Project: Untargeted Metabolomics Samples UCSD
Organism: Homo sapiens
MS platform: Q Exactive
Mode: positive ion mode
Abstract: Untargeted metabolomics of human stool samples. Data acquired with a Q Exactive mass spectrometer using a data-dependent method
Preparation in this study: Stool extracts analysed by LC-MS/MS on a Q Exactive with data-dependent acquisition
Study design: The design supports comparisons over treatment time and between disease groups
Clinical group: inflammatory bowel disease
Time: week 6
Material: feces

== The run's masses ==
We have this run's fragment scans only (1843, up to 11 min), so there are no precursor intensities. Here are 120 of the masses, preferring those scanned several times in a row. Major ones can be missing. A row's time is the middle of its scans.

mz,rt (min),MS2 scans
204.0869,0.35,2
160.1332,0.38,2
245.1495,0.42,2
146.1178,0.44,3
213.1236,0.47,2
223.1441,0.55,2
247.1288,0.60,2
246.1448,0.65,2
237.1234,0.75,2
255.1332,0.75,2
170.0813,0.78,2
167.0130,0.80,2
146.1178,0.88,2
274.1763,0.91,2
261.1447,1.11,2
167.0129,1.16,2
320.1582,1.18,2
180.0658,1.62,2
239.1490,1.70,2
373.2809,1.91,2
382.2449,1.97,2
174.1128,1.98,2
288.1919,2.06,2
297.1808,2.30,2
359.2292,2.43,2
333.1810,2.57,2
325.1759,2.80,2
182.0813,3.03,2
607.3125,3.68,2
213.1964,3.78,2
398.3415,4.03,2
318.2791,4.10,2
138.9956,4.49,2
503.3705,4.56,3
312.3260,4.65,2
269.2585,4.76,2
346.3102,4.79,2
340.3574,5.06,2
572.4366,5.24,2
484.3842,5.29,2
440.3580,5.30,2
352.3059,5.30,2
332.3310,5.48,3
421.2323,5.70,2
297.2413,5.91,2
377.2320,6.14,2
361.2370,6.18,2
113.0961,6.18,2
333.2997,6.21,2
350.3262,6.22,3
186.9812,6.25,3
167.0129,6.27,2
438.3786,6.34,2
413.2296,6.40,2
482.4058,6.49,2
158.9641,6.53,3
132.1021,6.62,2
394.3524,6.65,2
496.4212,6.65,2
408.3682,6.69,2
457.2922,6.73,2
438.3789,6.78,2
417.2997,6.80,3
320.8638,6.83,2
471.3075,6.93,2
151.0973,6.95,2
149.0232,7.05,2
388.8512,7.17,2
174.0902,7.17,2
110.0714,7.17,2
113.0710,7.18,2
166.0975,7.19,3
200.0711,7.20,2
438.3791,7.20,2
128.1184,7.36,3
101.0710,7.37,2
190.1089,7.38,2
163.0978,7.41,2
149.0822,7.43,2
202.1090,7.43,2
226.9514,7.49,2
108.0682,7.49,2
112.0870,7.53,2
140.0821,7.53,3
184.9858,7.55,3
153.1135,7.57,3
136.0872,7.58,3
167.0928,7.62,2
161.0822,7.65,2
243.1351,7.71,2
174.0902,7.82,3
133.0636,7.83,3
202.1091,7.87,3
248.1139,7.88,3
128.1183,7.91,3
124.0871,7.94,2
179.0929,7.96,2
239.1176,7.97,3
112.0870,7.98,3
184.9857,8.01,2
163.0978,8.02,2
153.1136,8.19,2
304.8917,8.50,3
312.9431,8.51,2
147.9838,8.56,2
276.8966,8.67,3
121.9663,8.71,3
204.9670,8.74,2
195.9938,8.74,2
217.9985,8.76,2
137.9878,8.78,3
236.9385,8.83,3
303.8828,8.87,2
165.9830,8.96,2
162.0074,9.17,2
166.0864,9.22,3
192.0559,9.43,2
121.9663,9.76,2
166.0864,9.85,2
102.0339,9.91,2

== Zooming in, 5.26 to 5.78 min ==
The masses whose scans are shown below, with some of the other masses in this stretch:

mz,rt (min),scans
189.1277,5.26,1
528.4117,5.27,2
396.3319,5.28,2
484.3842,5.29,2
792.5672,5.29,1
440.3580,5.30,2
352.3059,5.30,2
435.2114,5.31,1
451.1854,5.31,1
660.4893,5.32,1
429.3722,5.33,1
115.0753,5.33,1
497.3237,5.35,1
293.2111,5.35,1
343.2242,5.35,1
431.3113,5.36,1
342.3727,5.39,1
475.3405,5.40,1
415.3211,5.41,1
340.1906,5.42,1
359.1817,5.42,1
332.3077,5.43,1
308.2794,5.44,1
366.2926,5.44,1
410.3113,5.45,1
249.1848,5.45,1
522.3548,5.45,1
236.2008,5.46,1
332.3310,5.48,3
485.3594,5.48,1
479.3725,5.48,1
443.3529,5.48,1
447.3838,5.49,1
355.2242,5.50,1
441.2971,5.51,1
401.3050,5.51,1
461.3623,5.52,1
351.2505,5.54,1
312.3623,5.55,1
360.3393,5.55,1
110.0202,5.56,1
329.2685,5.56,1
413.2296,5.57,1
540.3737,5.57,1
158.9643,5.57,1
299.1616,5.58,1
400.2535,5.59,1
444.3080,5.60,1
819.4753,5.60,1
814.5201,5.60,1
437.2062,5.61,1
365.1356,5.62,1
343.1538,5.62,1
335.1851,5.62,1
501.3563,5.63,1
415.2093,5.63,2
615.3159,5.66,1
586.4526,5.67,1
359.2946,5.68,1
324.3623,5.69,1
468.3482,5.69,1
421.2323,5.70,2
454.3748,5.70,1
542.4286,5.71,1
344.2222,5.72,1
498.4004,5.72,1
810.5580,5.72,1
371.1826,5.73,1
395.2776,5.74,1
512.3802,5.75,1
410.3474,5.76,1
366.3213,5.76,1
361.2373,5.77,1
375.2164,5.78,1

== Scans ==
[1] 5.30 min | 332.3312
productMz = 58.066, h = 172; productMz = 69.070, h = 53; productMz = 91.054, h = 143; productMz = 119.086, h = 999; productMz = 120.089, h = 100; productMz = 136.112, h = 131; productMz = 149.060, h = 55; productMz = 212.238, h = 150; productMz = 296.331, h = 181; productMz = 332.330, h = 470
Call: Ion formula C23H42N+; adduct and structure open. Confidence 1.00. Class: Benzene and substituted derivatives.
Peak formulas, by exact mass:
- 332.330 C23H42N+ precursor
- 212.238 C14H30N+
- 136.112 C9H14N+
- 119.086 C9H11+
- 91.054 C7H7+
- 69.070 C5H9+
- 58.066 C3H8N+

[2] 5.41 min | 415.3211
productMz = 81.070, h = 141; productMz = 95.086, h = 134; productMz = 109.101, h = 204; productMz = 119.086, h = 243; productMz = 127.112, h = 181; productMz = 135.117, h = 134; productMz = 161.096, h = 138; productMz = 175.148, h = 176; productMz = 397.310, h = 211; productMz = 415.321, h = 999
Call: Level 3: related to the [M+H-H2O]+ ion of 24-oxocholesterol (LMST01010133), CC(C)C(=O)CCC(C)C1CCC2C3CC=C4CC(O)CCC4(C)C3CCC12C, with +O2 (+31.9898 Da). (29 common, 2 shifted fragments) Ion formula C27H43O3+. The scaffold is a hypothesis.
Peak formulas, by exact mass:
- 415.321 C27H43O3+ precursor
- 397.310 C27H41O2+
- 175.148 C13H19+
- 135.117 C10H15+
- 127.112 C8H15O+
- 119.086 C9H11+
- 109.101 C8H13+
- 95.086 C7H11+
- 81.070 C6H9+

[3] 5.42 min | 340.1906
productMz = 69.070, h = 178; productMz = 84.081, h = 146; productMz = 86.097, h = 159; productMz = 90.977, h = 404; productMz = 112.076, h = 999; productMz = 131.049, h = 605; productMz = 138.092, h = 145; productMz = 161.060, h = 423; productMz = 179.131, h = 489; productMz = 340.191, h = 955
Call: Ion formula C21H26NO3+; adduct and structure open. Confidence 0.99.
Peak formulas, by exact mass:
- 340.191 C21H26NO3+ precursor
- 179.131 C11H17NO+•
- 161.060 C10H9O2+
- 138.092 C8H12NO+
- 131.049 C9H7O+
- 112.076 C6H10NO+
- 86.097 C5H12N+
- 84.081 C5H10N+
- 69.070 C5H9+

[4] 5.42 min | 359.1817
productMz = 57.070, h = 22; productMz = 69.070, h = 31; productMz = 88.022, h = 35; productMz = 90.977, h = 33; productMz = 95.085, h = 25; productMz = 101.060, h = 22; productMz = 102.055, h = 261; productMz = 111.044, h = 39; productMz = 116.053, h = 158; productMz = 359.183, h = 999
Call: Small ions: 111.044 C6H7O2+, 102.055 C4H8NO2+, 101.060 C5H9O2+, 95.085 C7H11+, 69.070 C5H9+, 57.070 C4H9+. No confident formula. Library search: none.

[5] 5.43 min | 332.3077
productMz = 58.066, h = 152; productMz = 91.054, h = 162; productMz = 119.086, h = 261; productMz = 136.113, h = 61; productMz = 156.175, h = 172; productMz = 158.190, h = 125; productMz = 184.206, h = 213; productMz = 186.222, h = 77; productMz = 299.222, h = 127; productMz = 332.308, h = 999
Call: Small ions: 158.190 C10H24N+, 156.175 C10H22N+, 136.113 C9H14N+, 119.086 C9H11+, 91.054 C7H7+, 58.066 C3H8N+. Possible markers: 91.054 (benzyl or tropylium). No confident formula. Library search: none.

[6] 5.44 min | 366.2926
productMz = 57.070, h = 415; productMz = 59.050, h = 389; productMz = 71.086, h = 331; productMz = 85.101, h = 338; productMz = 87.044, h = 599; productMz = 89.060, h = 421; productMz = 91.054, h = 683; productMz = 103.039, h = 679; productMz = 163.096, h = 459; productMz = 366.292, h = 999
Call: Small ions: 103.039 C4H7O3+, 91.054 C7H7+, 89.060 C4H9O2+, 87.044 C4H7O2+, 85.101 C6H13+, 71.086 C5H11+, 59.050 C3H7O+, 57.070 C4H9+. Possible markers: 91.054 (benzyl or tropylium), 89.060 (polyethylene glycol unit). No confident formula. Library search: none.

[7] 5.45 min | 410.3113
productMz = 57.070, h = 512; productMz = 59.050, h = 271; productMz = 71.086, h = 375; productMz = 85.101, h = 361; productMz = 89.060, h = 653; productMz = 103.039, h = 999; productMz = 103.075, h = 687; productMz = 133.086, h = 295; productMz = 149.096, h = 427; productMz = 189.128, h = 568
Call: [M+NH4]+ of C20H40O7; a weak lead is 2-[2-[2-[2-(2-decoxyethoxy)ethoxy]ethoxy]ethoxy]acetic acid, CCCCCCCCCCOCCOCCOCCOCCOCC(=O)O or something close to it. Confidence 0.55. Class: Carboxylic acids and derivatives.
Peak formulas, by exact mass:
- 189.128 C13H17O+
- 149.096 C10H13O+
- 133.086 C6H13O3+
- 103.075 C5H11O2+
- 103.039 C4H7O3+
- 89.060 C4H9O2+
- 85.101 C6H13+
- 71.086 C5H11+
- 59.050 C3H7O+
- 57.070 C4H9+

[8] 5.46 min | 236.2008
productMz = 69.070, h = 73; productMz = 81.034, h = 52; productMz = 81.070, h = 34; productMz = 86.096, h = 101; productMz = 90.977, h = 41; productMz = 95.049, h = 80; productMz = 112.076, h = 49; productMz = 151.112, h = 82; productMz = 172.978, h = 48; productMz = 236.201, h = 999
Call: Likely the lipid FA 10:2 amide of piperidine (C15H25NO, [M+H]+). Confidence 0.80.
Peak formulas, by exact mass:
- 236.201 C15H26NO+ precursor
- 151.112 C10H15O+
- 112.076 C6H10NO+
- 95.049 C6H7O+
- 86.096 C5H12N+
- 81.070 C6H9+
- 81.034 C5H5O+
- 69.070 C5H9+

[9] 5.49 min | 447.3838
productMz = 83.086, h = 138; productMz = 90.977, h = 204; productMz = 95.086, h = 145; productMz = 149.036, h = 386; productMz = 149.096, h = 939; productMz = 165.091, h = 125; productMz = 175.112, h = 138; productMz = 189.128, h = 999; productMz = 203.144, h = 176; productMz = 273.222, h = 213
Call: C29H51O3+; most likely C29H50O3 as [M+H]+. No structure assigned. Confidence 0.91.
Peak formulas, by exact mass:
- 273.222 C19H29O+
- 203.144 C14H19O+
- 189.128 C13H17O+
- 175.112 C12H15O+
- 165.091 C10H13O2+
- 149.096 C10H13O+
- 95.086 C7H11+
- 83.086 C6H11+
Candidates for C29H50O3 [M+H]+, with the chance of each:
- 7% 13-hydroxy-alpha-tocopherol, Cc1c(C)c2c(c(C)c1O)CCC(C)(CCCC(C)CCCC(C)CCCC(C)CO)O2
- 5% Cc1c(C)c2c(c(C)c1O)CCC(C)(CCCC(C)CCCC(C)CCCC(C)(C)O)O2
- 3% Tocopherylquinone, CC1=C(C)C(=O)C(CCC(C)(O)CCCC(C)CCCC(C)CCCC(C)C)=C(C)C1=O
- 85% something else

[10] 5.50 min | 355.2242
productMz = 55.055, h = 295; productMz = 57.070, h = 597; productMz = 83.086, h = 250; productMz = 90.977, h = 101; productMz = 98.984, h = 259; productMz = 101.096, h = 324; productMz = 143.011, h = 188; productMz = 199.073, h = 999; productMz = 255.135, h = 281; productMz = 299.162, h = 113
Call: C16H36O6P+; most likely C16H35O6P as [M+H]+. No structure assigned. Confidence 0.88.
Peak formulas, by exact mass:
- 299.162 C12H28O6P+
- 255.135 C10H24O5P+
- 199.073 C6H16O5P+
- 143.011 C2H8O5P+
- 101.096 C6H13O+
- 98.984 H4O4P+
- 83.086 C6H11+
- 57.070 C4H9+
- 55.055 C4H7+
Candidates for C16H35O6P [M+H]+, with the chance of each:
- 21% CCCCOCCOP(=O)(OCCCC)OCCOCCCC (in silico)
- 79% something else

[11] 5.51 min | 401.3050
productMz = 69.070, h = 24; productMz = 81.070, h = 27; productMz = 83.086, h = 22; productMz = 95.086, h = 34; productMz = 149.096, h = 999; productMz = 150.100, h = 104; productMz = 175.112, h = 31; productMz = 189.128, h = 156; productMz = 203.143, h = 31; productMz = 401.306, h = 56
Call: Ion formula C26H41O3+; adduct and structure open. Confidence 0.94.
Peak formulas, by exact mass:
- 401.306 C26H41O3+ precursor
- 189.128 C13H17O+
- 149.096 C10H13O+

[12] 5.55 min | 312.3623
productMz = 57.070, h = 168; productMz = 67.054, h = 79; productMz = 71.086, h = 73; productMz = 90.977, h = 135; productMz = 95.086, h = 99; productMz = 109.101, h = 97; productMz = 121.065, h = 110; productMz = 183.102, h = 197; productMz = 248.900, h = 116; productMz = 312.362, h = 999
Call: Small ions: 109.101 C8H13+, 95.086 C7H11+, 71.086 C5H11+, 67.054 C5H7+, 57.070 C4H9+. No confident formula. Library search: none.

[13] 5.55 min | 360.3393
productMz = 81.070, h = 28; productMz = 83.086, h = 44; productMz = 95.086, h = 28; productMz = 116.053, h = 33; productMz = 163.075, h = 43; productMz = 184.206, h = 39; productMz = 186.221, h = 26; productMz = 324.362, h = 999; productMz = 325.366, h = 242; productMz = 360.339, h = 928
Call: Mass differences fit HCl to 324.362. Formula candidates: C22H47ClN+, score 0.13. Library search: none.

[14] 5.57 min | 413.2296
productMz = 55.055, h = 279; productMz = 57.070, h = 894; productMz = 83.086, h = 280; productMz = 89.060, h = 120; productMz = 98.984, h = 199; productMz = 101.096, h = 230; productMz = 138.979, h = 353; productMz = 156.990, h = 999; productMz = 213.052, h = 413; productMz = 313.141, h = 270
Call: C18H38O8P+; most likely C18H37O8P as [M+H]+. No structure assigned. Confidence 0.90.
Peak formulas, by exact mass:
- 313.141 C12H26O7P+
- 213.052 C6H14O6P+
- 156.990 C2H6O6P+
- 138.979 C2H4O5P+
- 101.096 C6H13O+
- 98.984 H4O4P+
- 89.060 C4H9O2+
- 83.086 C6H11+
- 57.070 C4H9+
- 55.055 C4H7+
Candidates for C18H37O8P [M+H]+, with the chance of each:
- 17% CCCCOCCOP(=O)(OCCOCCCC)OCC(=O)OCCCC (in silico)
- 83% something else

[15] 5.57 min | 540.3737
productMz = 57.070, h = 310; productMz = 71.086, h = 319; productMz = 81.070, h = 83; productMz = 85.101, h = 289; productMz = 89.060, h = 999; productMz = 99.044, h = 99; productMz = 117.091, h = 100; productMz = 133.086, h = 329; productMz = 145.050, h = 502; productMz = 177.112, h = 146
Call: Small ions: 145.050 C6H9O4+, 133.086 C6H13O3+, 117.091 C6H13O2+, 99.044 C5H7O2+, 89.060 C4H9O2+, 85.101 C6H13+, 81.070 C6H9+, 71.086 C5H11+, 57.070 C4H9+. Possible markers: 133.086 (polyethylene glycol unit), 89.060 (polyethylene glycol unit). No confident formula. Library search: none.

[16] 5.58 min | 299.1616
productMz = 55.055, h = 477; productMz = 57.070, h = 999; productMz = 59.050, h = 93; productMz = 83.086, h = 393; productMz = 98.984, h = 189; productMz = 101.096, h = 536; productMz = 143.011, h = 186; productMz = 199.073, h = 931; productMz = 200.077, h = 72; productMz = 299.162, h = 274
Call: Neutral formula C12H27O6P ([M+H]+); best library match Bis(2-butoxyethyl) hydrogen phosphate, SMILES CCCCOCCOP(=O)(O)OCCOCCCC.
Peak formulas, by exact mass:
- 299.162 C12H28O6P+ precursor
- 199.073 C6H16O5P+ from *OP(=O)(O)OCCOCCCC
- 143.011 C2H8O5P+
- 101.096 C6H13O+ from *CCOCCCC
- 98.984 H4O4P+
- 83.086 C6H11+
- 59.050 C3H7O+
- 57.070 C4H9+ from *CCCC
- 55.055 C4H7+

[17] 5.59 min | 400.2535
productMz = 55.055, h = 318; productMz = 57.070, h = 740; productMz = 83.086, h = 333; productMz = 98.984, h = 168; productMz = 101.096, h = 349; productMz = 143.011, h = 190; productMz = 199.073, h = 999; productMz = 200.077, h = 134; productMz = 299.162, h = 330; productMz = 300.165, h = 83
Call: [M+H]+ of C18H39O7P; best candidate, uncertain: Tri(butoxyethyl)phosphate, CCCCOCCOP(=O)(OCCOCCCC)OCCOCCCC. The selected precursor is its M+1 isotope peak. Confidence 0.61.

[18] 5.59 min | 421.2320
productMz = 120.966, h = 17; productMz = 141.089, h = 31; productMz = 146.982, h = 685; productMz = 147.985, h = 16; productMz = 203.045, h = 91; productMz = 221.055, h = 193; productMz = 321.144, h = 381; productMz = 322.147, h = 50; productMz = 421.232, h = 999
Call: Ion formula C18H39NaO7P+; adduct and structure open. Confidence 1.00. Class: Organic phosphoric acids and derivatives.
Peak formulas, by exact mass:
- 421.232 C18H39NaO7P+ precursor
- 321.144 C12H27NaO6P+
- 221.055 C6H15NaO5P+
- 203.045 C6H13NaO4P+
- 146.982 C2H5NaO4P+
- 141.089 C6H14NaO2+

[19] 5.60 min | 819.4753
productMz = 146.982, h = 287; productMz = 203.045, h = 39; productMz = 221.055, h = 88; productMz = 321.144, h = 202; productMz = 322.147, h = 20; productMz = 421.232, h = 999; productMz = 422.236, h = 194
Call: Ion formula C36H78NaO14P2+; adduct and structure open. Confidence 0.99.
Peak formulas, by exact mass:
- 421.232 C18H39NaO7P+
- 321.144 C12H27NaO6P+
- 221.055 C6H15NaO5P+

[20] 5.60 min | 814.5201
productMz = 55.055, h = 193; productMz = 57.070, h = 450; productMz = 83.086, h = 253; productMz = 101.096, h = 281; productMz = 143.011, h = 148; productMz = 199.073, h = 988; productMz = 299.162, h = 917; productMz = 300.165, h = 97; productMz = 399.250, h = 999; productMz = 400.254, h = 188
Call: [2M+NH4]+ of C18H39O7P; best candidate, uncertain: Tri(butoxyethyl)phosphate, CCCCOCCOP(=O)(OCCOCCCC)OCCOCCCC. Another ion of the same compound would help confirm this. Confidence 0.62.
Peak formulas, by exact mass:
- 399.250 C18H40O7P+
- 299.162 C12H28O6P+
- 199.073 C6H16O5P+
- 143.011 C2H8O5P+
- 101.096 C6H13O+
- 83.086 C6H11+
- 57.070 C4H9+
- 55.055 C4H7+

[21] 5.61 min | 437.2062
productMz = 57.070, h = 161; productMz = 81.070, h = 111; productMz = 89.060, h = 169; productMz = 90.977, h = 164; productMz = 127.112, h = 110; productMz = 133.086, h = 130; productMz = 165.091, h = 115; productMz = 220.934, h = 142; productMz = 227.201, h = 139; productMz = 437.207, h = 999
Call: Appears at about the same time as scan 20, and together they fit one molecule, C18H39O7P, as [2M+NH4]+ there and [M+K]+ here. [M+K]+ of C18H39O7P; a weak lead is Tri(butoxyethyl)phosphate, CCCCOCCOP(=O)(OCCOCCCC)OCCOCCCC or something close to it. Another ion of the same compound would help confirm this. Confidence 0.53.
Peak formulas, by exact mass:
- 437.207 C18H39KO7P+ precursor
- 227.201 C14H27O2+
- 165.091 C10H13O2+
- 133.086 C6H13O3+
- 127.112 C8H15O+
- 89.060 C4H9O2+
- 81.070 C6H9+
- 57.070 C4H9+

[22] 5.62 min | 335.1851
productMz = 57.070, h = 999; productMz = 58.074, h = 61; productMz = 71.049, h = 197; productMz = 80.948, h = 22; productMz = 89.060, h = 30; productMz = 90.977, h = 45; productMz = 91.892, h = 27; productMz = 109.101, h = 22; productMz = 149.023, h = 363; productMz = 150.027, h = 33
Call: Best ion formula, uncertain: C19H27O5+. Confidence 0.68.
Peak formulas, by exact mass:
- 149.023 C8H5O3+
- 71.049 C4H7O+
- 57.070 C4H9+

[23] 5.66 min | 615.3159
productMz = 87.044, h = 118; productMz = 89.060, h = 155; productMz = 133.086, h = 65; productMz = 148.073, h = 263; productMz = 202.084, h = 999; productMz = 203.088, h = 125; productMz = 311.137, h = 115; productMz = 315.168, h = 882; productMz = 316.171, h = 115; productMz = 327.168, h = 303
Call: C33H44N4NaO6+; most likely C33H44N4O6 as [M+Na]+. No structure assigned. Confidence 0.96.
Peak formulas, by exact mass:
- 202.084 C10H13NNaO2+
- 148.073 C7H11NNaO+
- 87.044 C4H7O2+
Candidates for C33H44N4O6 [M+Na]+, with the chance of each:
- 14% C=CC1=C(C)C(Cc2[nH]c(CC3=C(CCC(=O)O)C(C)C(=CC4NC(=O)C(C)C4CC)N3)c(CCC(=O)O)c2C)NC1=O
- 86% something else

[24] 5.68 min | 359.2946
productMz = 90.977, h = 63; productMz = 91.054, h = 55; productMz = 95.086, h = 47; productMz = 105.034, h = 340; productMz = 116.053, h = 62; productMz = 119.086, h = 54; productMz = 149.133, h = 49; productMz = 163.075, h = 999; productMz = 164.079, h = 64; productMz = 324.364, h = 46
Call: Ion formula C24H39O2+; adduct and structure open. Confidence 0.98.
Peak formulas, by exact mass:
- 163.075 C10H11O2+
- 149.133 C11H17+
- 119.086 C9H11+
- 105.034 C7H5O+
- 95.086 C7H11+
- 91.054 C7H7+
Candidates for C24H38O2 [M+H]+, with the chance of each:
- 45% 1-Phenyloctadecane-1,3-dione, CCCCCCCCCCCCCCCC(=O)CC(=O)c1ccccc1
- 4% [(E)-heptadec-1-enyl] benzoate, CCCCCCCCCCCCCCCC=COC(=O)c1ccccc1
- 51% something else

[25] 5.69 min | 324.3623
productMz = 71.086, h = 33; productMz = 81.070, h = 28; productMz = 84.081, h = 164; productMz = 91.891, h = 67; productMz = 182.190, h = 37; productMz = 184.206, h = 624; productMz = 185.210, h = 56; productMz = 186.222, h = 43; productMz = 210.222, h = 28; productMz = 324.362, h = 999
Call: C22H46N+; most likely C22H46N as [M]+. No structure assigned. Confidence 0.74.
Peak formulas, by exact mass:
- 324.362 C22H46N+ precursor
- 210.222 C14H28N+
- 186.222 C12H28N+
- 184.206 C12H26N+
- 182.190 C12H24N+
- 84.081 C5H10N+
- 81.070 C6H9+
- 71.086 C5H11+
Candidates for C22H46N [M]+, with the chance of each:
- 10% CCCCCCCCC=C[N+](C)(C)CCCCCCCCCC (in silico)
- 90% something else

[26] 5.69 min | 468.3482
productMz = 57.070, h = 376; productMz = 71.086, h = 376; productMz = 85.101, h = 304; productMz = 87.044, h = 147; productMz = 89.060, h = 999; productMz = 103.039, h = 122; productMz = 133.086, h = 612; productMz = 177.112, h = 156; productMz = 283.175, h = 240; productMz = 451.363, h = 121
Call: Small ions: 133.086 C6H13O3+, 103.039 C4H7O3+, 89.060 C4H9O2+, 87.044 C4H7O2+, 85.101 C6H13+, 71.086 C5H11+, 57.070 C4H9+. Possible markers: 133.086 (polyethylene glycol unit), 89.060 (polyethylene glycol unit). No confident formula. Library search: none.

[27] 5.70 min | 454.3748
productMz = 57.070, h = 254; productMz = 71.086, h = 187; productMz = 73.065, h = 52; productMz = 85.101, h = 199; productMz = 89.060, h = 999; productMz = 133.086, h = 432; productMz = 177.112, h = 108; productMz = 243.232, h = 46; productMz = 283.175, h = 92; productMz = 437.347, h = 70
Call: [M+NH4]+ of C23H48O7; a weak lead is CCCCCCCCCCCOCCOCCOCCOCCOCCOCCO or something close to it. Confidence 0.67. Class: Organooxygen compounds.
Peak formulas, by exact mass:
- 437.347 C23H49O7+
- 283.175 C12H27O7+
- 243.232 C15H31O2+
- 177.112 C8H17O4+
- 133.086 C6H13O3+
- 89.060 C4H9O2+
- 85.101 C6H13+
- 73.065 C4H9O+
- 71.086 C5H11+
- 57.070 C4H9+

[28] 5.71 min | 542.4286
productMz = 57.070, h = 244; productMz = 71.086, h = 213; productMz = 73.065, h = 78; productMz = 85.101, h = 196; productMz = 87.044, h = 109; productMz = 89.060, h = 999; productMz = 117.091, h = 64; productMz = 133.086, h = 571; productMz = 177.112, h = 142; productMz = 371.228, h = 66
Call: [M+NH4]+ of C27H56O9; a weak lead is CCCCCCCCCCCOCCOCCOCCOCCOCCOCCOCCOCCO or something close to it. Confidence 0.58.
Peak formulas, by exact mass:
- 371.228 C16H35O9+
- 177.112 C8H17O4+
- 133.086 C6H13O3+
- 117.091 C6H13O2+
- 89.060 C4H9O2+
- 87.044 C4H7O2+
- 85.101 C6H13+
- 73.065 C4H9O+
- 71.086 C5H11+
- 57.070 C4H9+

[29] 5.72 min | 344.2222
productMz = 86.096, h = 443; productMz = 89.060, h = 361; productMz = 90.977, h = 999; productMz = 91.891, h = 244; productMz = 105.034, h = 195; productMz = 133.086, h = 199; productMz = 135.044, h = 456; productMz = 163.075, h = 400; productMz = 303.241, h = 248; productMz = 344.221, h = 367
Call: C21H30NO3+; most likely C21H29NO3 as [M+H]+. No structure assigned. Confidence 0.94.
Peak formulas, by exact mass:
- 344.221 C21H30NO3+ precursor
- 163.075 C10H11O2+
- 135.044 C8H7O2+
- 105.034 C7H5O+
- 86.096 C5H12N+

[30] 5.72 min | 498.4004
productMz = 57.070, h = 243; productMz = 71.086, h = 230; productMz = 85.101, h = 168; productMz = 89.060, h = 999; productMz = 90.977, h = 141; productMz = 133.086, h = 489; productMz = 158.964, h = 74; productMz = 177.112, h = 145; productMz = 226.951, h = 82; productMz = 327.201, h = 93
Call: [M+NH4]+ of C25H52O8; a weak lead is CCCCCCCCCCCOCCOCCOCCOCCOCCOCCOCCO or something close to it. Confidence 0.67.
Peak formulas, by exact mass:
- 327.201 C14H31O8+
- 177.112 C8H17O4+
- 133.086 C6H13O3+
- 89.060 C4H9O2+
- 85.101 C6H13+
- 71.086 C5H11+
- 57.070 C4H9+

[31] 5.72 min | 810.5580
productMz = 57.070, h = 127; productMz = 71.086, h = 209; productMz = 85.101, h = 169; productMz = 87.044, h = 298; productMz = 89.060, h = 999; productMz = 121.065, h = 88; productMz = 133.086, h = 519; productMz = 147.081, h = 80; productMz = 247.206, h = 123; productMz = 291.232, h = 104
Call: C41H80NO14+; most likely C41H76O14 as [M+NH4]+. No structure assigned. Confidence 0.96. Class: Phenol ethers.
Peak formulas, by exact mass:
- 291.232 C19H31O2+
- 247.206 C17H27O+
- 147.081 C10H11O+
- 133.086 C6H13O3+
- 121.065 C8H9O+
- 89.060 C4H9O2+
- 87.044 C4H7O2+
- 85.101 C6H13+
- 71.086 C5H11+
- 57.070 C4H9+
Candidates for C41H76O14 [M+NH4]+, with the chance of each:
- 44% CCCCCCCCCc1ccc(OCCOCCOCCOCCOCCOCCOCCOCCOCCOCCOCCOCCOCCO)cc1
- 4% CCCCCC(C)(CC)c1ccc(OCCOCCOCCOCCOCCOCCOCCOCCOCCOCCOCCOCCOCCO)cc1
- 4% CCCCCCC(C)(C)c1ccc(OCCOCCOCCOCCOCCOCCOCCOCCOCCOCCOCCOCCOCCO)cc1
- 3% CCC(C)CCC(CC)c1ccc(OCCOCCOCCOCCOCCOCCOCCOCCOCCOCCOCCOCCOCCO)cc1
- 45% something else

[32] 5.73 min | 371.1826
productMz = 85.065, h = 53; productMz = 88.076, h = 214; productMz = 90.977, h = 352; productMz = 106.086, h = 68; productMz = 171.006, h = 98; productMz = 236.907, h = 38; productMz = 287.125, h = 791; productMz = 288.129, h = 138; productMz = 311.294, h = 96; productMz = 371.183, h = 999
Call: Small ions: 106.086 C4H12NO2+, 88.076 C4H10NO+, 85.065 C5H9O+. No confident formula. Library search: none.

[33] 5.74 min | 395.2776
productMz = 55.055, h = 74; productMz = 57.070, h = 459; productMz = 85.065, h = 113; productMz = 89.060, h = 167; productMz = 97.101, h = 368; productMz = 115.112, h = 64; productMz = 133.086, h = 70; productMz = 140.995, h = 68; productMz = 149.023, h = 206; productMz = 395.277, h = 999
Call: C21H40NaO5+; most likely C21H40O5 as [M+Na]+. No structure assigned. Another ion of the same compound would help confirm this. Confidence 0.81.
Peak formulas, by exact mass:
- 395.277 C21H40NaO5+ precursor
- 115.112 C7H15O+
- 97.101 C7H13+
- 85.065 C5H9O+
- 57.070 C4H9+
- 55.055 C4H7+

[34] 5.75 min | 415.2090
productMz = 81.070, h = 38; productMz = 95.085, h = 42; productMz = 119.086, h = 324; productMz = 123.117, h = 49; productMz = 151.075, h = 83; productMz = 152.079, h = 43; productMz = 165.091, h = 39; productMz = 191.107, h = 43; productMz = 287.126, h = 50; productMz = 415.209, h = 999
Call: Best ion formula, uncertain: C22H32NaO6+. Confidence 0.84.
Peak formulas, by exact mass:
- 415.209 C22H32NaO6+ precursor
- 287.126 C15H20NaO4+
- 191.107 C12H15O2+
- 165.091 C10H13O2+
- 151.075 C9H11O2+
- 123.117 C9H15+
- 119.086 C9H11+
- 95.085 C7H11+
- 81.070 C6H9+

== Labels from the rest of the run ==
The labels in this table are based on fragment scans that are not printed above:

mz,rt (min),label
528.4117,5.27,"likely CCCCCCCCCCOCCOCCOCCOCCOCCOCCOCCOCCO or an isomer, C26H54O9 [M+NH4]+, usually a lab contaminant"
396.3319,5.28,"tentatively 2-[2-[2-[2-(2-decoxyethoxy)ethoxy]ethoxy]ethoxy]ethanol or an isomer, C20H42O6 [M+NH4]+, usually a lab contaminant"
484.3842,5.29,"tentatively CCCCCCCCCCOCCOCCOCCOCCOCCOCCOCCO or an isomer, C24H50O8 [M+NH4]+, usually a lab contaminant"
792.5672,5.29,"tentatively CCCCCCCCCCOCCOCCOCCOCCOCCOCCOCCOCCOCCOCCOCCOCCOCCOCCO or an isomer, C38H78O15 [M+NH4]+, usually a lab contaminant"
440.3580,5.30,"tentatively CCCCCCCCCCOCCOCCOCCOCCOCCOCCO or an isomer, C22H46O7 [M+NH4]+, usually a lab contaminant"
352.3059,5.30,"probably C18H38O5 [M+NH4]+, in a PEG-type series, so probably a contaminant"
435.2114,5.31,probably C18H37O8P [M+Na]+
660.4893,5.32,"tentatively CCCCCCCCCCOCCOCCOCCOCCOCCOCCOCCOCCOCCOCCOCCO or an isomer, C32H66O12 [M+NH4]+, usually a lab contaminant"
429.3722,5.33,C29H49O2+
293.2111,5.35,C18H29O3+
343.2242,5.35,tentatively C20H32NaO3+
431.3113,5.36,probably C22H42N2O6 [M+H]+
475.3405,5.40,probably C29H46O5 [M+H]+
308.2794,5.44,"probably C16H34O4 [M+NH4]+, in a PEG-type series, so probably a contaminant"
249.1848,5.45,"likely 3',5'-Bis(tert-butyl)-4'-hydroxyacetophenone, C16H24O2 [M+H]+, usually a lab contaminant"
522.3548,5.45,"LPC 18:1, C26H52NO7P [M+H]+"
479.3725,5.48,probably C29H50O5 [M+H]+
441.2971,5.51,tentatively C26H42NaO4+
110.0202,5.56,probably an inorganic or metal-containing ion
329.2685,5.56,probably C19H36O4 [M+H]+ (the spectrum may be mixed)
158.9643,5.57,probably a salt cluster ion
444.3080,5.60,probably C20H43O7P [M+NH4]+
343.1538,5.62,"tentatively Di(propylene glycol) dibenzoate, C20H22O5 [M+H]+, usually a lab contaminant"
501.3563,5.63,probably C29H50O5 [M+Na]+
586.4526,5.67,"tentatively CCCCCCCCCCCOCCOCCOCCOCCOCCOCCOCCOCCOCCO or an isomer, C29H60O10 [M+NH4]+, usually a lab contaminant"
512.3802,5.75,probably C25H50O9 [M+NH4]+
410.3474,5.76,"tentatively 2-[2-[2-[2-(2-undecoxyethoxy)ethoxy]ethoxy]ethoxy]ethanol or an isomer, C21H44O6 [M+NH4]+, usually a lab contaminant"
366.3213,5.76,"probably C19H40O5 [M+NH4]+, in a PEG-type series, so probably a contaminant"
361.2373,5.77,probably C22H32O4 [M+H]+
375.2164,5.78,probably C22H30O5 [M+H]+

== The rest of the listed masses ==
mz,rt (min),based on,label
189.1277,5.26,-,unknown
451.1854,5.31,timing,probably [M+K]+ of the molecule that gives 435.2114 (C18H37O8P)
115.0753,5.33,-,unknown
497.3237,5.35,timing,probably [M+Na]+ of the molecule that gives 475.3405 (C29H46O5)
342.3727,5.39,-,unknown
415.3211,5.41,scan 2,C27H43O3+
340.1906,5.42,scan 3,C21H26NO3+
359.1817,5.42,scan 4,unknown
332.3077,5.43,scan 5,unknown
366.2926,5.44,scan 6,unknown
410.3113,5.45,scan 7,"tentatively 2-[2-[2-[2-(2-decoxyethoxy)ethoxy]ethoxy]ethoxy]acetic acid or an isomer, C20H40O7 [M+NH4]+, usually a lab contaminant"
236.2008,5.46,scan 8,"likely FA 10:2 amide of piperidine, C15H25NO [M+H]+"
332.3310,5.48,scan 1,C23H42N+
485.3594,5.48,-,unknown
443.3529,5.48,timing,probably [M+H-2H2O]+ of the molecule that gives 479.3725 (C29H50O5)
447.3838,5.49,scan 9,probably C29H50O3 [M+H]+
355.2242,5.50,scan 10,probably C16H35O6P [M+H]+
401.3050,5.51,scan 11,C26H41O3+
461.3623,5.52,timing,probably [M+H-H2O]+ of the molecule that gives 479.3725 (C29H50O5)
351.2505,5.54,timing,probably [M+Na]+ of the molecule that gives 329.2685 (C19H36O4)
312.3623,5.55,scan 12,unknown
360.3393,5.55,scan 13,unknown
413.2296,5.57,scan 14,probably C18H37O8P [M+H]+
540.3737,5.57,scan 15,unknown
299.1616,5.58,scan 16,"putatively Bis(2-butoxyethyl) hydrogen phosphate, C12H27O6P [M+H]+, usually a lab contaminant"
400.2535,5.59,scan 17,perhaps an isotope peak of C18H40O7P+
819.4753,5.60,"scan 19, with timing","probably [2M+Na]+ of the molecule that gives 437.2062 (tentatively Tri(butoxyethyl)phosphate or an isomer), usually a lab contaminant"
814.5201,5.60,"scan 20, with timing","probably [2M+NH4]+ of the molecule that gives 437.2062 (tentatively Tri(butoxyethyl)phosphate or an isomer), usually a lab contaminant"
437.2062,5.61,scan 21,"tentatively Tri(butoxyethyl)phosphate or an isomer, C18H39O7P [M+K]+, usually a lab contaminant"
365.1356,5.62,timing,"probably [M+Na]+ of the molecule that gives 343.1538 (tentatively Di(propylene glycol) dibenzoate), usually a lab contaminant"
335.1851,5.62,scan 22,tentatively C19H27O5+
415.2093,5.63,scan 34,tentatively C22H32NaO6+
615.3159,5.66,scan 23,probably C33H44N4O6 [M+Na]+
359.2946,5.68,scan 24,C24H39O2+
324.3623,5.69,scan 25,probably C22H46N [M]+
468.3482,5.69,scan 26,unknown
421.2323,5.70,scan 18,C18H39NaO7P+
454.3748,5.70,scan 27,"tentatively CCCCCCCCCCCOCCOCCOCCOCCOCCOCCO or an isomer, C23H48O7 [M+NH4]+, usually a lab contaminant"
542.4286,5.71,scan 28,"tentatively CCCCCCCCCCCOCCOCCOCCOCCOCCOCCOCCOCCO or an isomer, C27H56O9 [M+NH4]+, usually a lab contaminant"
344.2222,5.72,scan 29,probably C21H29NO3 [M+H]+
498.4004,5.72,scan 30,"tentatively CCCCCCCCCCCOCCOCCOCCOCCOCCOCCOCCO or an isomer, C25H52O8 [M+NH4]+, usually a lab contaminant"
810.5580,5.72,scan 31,probably C41H76O14 [M+NH4]+
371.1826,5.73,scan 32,unknown
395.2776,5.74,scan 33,probably C21H40O5 [M+Na]+

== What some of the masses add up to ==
- At 5.31 min, 2 masses probably come from one molecule, C18H37O8P: 435.2114 [M+Na]+ and 451.1854 [M+K]+.
- At 5.40 min, 2 masses probably come from one molecule, C29H46O5: 475.3405 [M+H]+ and 497.3237 [M+Na]+.
- At 5.48 min, 3 masses probably come from one molecule, C29H50O5: 479.3725 [M+H]+, 461.3623 [M+H-H2O]+ and 443.3529 [M+H-2H2O]+.
- At 5.56 min, 2 masses probably come from one molecule, C19H36O4: 329.2685 [M+H]+ and 351.2505 [M+Na]+.
- At 5.61 min, 3 masses probably come from one molecule, tentatively Tri(butoxyethyl)phosphate or an isomer (C18H39O7P), usually a lab contaminant: 437.2062 [M+K]+, 819.4753 [2M+Na]+ and 814.5201 [2M+NH4]+.
- At 5.62 min, 2 masses probably come from one molecule, tentatively Di(propylene glycol) dibenzoate (C20H22O5), usually a lab contaminant: 343.1538 [M+H]+ and 365.1356 [M+Na]+.